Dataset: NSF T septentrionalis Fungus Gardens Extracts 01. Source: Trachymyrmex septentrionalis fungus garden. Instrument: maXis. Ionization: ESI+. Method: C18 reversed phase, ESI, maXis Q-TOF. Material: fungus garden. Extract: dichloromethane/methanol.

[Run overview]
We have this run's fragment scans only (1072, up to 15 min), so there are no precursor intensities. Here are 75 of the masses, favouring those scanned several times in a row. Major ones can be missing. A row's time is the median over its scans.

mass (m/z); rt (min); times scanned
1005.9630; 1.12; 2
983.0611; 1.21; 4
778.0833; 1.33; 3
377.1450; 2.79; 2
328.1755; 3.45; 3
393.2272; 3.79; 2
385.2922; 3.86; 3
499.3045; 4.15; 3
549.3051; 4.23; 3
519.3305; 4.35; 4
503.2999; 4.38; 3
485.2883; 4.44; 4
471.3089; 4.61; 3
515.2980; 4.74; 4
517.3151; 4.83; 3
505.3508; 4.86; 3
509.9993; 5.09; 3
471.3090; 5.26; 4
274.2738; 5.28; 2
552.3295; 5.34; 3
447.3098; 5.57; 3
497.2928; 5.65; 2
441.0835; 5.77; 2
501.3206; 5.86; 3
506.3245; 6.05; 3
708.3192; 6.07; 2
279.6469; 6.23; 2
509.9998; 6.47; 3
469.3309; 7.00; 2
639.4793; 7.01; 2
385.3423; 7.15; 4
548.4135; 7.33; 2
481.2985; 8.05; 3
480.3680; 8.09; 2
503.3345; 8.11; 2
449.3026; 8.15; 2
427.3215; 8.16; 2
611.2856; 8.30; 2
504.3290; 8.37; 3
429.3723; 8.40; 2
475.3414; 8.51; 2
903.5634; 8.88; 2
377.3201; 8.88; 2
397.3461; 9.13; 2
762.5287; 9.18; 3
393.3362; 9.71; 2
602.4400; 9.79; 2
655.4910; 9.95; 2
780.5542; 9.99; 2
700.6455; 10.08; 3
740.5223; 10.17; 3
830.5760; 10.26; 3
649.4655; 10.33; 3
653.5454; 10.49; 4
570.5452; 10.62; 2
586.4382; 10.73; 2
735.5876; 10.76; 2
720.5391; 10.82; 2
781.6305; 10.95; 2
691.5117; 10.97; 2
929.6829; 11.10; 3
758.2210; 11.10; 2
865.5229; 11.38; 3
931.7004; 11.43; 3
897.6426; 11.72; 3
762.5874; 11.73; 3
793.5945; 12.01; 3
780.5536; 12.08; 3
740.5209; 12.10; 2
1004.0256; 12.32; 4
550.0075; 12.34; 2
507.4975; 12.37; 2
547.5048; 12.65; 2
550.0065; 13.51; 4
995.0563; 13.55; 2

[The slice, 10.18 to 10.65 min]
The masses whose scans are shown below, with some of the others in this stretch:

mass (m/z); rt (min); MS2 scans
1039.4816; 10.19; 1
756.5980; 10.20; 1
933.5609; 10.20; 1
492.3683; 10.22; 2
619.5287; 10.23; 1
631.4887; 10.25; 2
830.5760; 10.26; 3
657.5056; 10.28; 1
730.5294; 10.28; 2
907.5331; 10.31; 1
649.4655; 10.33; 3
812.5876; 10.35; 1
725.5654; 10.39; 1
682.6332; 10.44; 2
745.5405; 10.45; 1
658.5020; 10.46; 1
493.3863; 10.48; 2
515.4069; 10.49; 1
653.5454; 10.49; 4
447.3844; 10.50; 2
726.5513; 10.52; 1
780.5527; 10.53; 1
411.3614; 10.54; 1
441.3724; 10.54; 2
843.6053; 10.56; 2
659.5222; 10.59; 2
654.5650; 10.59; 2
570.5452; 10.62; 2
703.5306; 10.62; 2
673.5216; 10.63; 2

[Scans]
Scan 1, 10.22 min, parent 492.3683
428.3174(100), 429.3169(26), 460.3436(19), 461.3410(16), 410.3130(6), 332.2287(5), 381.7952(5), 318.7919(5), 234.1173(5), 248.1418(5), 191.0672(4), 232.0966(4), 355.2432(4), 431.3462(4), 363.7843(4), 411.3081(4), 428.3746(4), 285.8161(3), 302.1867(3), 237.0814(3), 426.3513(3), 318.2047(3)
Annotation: Neutral losses: CH4O to 460.3436. Ion formula probably C29H50NO5+. Estimated probability 0.57.

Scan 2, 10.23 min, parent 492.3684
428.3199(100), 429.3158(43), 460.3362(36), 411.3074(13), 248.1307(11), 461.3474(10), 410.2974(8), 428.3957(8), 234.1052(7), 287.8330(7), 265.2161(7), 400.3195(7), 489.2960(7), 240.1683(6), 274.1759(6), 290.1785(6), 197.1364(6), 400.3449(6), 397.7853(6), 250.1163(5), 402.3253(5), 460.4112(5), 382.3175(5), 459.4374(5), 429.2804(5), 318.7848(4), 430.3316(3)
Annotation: Ion formula probably C29H50NO5+.

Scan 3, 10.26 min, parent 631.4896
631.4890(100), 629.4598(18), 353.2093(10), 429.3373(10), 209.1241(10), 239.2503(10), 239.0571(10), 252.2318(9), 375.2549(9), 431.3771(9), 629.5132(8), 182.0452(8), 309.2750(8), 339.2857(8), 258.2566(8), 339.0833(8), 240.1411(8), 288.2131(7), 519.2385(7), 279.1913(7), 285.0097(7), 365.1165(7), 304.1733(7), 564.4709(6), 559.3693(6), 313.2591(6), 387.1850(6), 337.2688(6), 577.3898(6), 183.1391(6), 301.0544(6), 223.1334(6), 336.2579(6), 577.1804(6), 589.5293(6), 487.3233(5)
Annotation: Ion formula probably C37H68NaO6+. This ion alone may not settle the call.

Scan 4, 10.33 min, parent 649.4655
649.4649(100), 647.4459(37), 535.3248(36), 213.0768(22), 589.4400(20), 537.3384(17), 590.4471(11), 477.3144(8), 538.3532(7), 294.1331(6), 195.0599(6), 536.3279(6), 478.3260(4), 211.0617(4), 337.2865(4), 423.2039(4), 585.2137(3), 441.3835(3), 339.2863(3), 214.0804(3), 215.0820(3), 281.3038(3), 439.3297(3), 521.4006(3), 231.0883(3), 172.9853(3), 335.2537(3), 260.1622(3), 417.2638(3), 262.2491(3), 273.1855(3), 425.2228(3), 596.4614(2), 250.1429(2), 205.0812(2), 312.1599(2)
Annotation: Ion formula probably C36H66NaO8+. This ion alone may not settle the call.

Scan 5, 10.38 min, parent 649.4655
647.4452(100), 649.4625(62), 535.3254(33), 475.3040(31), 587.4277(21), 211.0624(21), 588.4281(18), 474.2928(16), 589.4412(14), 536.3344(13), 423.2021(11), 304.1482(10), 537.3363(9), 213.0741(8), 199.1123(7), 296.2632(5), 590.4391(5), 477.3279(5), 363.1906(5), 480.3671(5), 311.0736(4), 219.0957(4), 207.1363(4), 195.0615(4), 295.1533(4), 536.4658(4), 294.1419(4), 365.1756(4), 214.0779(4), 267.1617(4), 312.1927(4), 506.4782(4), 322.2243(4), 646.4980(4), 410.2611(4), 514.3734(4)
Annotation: Ion formula probably C36H66NaO8+. This ion alone may not settle the call.

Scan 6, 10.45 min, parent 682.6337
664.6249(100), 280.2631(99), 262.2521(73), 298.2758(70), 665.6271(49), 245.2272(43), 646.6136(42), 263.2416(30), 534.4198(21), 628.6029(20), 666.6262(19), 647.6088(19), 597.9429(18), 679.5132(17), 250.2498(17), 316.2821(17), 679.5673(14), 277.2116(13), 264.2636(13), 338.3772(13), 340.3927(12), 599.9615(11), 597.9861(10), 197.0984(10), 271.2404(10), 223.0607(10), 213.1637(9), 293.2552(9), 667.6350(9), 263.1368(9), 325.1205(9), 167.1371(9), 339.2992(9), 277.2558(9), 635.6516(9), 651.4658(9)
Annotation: Neutral losses: H2O to 664.6249, 2 H2O to 646.6136, 3 H2O to 628.6029. A weak lead: Cer 42:1;O4, C42H83NO5, [M+H]+. This scan alone may not settle the call. Estimated probability 0.59.

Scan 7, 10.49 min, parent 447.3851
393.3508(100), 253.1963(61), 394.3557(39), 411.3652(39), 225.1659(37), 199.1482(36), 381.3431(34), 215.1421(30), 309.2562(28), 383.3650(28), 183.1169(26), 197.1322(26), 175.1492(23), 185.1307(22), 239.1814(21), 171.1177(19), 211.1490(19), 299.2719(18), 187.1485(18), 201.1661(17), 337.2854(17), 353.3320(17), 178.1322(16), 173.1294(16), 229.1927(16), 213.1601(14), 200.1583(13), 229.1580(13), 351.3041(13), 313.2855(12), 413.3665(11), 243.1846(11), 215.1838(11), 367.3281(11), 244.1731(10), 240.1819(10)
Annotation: Neutral losses: 2 H2O to 411.3652. Ion formula probably C29H51O3+. This scan alone may not settle the call.

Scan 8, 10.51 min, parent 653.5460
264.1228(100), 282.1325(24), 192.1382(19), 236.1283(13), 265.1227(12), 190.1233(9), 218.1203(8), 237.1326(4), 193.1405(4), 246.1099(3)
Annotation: Ion formula probably C38H73N2O6+. This ion alone may not settle the call. Estimated probability 0.67.

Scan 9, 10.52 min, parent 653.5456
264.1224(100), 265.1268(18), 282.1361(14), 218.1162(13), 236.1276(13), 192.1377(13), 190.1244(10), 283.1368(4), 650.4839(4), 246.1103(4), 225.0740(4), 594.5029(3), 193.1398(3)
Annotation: Ion formula probably C38H73N2O6+. This ion alone may not settle the call. Estimated probability 0.75.

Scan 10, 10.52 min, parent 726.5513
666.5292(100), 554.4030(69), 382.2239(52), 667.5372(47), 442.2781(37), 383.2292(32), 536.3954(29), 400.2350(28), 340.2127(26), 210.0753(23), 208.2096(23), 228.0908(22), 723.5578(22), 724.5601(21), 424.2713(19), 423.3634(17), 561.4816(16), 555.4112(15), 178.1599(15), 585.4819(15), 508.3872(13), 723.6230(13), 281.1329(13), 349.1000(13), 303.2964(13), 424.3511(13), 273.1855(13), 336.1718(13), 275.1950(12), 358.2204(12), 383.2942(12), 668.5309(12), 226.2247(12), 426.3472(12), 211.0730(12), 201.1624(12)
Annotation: Neutral losses: C2H4O2 to 666.5292. Ion formula probably C41H76NO9+. Estimated probability 0.85.

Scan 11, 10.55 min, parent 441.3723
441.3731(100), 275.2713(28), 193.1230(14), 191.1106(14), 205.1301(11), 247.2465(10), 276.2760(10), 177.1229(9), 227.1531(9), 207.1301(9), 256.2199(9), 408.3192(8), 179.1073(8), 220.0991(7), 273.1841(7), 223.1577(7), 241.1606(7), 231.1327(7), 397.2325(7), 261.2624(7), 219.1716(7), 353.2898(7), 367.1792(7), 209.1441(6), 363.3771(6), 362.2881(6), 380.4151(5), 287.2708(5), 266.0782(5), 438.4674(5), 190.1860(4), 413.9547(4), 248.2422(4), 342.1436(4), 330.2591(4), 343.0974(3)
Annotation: Ion formula probably C30H49O2+.

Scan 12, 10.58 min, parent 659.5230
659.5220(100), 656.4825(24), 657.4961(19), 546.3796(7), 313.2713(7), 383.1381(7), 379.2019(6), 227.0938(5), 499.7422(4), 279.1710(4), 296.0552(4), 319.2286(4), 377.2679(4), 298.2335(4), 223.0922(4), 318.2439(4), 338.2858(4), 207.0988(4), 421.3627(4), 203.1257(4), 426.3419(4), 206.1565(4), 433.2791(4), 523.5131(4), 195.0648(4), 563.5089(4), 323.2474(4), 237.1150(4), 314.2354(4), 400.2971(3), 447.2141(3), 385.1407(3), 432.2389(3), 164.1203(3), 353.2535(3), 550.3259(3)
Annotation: Ion formula probably C39H72NaO6+. This scan alone may not settle the call.

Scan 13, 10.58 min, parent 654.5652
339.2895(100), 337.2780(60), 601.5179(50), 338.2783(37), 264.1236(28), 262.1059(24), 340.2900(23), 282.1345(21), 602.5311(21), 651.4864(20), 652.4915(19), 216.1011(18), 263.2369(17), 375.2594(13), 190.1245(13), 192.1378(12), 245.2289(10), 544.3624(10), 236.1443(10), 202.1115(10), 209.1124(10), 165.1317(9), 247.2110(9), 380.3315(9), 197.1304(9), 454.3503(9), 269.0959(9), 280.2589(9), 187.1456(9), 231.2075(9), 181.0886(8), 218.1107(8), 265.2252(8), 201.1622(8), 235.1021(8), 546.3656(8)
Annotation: Ion formula probably C39H76NO6+.

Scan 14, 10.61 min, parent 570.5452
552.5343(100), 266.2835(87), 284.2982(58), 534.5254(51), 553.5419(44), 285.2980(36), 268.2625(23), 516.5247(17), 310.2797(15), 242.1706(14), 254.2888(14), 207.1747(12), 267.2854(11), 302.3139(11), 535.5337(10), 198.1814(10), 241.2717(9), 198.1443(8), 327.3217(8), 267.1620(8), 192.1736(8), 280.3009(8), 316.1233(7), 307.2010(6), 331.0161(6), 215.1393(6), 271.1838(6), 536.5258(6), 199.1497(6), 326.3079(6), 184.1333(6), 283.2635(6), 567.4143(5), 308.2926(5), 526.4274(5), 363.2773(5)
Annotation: Neutral losses: H2O to 552.5343, 2 H2O to 534.5254. Probably Cer 35:0;O3, C35H71NO4, as [M+H]+. Estimated probability 0.74.

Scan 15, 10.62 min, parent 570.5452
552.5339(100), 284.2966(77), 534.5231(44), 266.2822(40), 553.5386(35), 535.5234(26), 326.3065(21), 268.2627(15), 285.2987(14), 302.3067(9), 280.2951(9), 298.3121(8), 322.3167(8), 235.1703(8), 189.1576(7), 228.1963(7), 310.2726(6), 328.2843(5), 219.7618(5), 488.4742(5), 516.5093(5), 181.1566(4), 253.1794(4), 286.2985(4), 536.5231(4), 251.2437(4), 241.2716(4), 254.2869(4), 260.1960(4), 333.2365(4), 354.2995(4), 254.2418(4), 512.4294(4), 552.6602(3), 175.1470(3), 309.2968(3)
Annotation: Neutral losses: H2O to 552.5339, 2 H2O to 534.5231. A weak lead: Cer 35:0;O3, C35H71NO4, [M+H]+.

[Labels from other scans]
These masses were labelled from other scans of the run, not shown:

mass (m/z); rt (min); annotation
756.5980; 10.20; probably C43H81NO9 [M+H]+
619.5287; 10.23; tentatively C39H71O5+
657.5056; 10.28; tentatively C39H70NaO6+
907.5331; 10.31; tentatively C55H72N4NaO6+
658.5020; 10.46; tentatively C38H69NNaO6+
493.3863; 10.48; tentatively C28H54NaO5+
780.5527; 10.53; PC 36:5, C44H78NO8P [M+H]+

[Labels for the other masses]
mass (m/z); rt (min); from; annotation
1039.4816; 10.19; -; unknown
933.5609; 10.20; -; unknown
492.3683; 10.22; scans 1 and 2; tentatively C29H50NO5+
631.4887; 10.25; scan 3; tentatively C37H68NaO6+
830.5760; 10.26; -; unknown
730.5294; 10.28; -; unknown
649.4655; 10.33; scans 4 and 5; tentatively C36H66NaO8+
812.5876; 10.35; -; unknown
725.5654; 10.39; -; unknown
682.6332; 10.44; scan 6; tentatively Cer 42:1;O4, C42H83NO5 [M+H]+
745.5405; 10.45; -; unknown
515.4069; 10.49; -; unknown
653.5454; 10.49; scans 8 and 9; tentatively C38H73N2O6+
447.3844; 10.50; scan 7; tentatively C29H51O3+
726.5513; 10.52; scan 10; tentatively C41H76NO9+
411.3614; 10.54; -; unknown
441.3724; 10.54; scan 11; tentatively C30H49O2+
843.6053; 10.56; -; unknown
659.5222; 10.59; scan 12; tentatively C39H72NaO6+
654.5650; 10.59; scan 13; tentatively C39H76NO6+
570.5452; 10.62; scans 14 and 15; likely Cer 35:0;O3, C35H71NO4 [M+H]+
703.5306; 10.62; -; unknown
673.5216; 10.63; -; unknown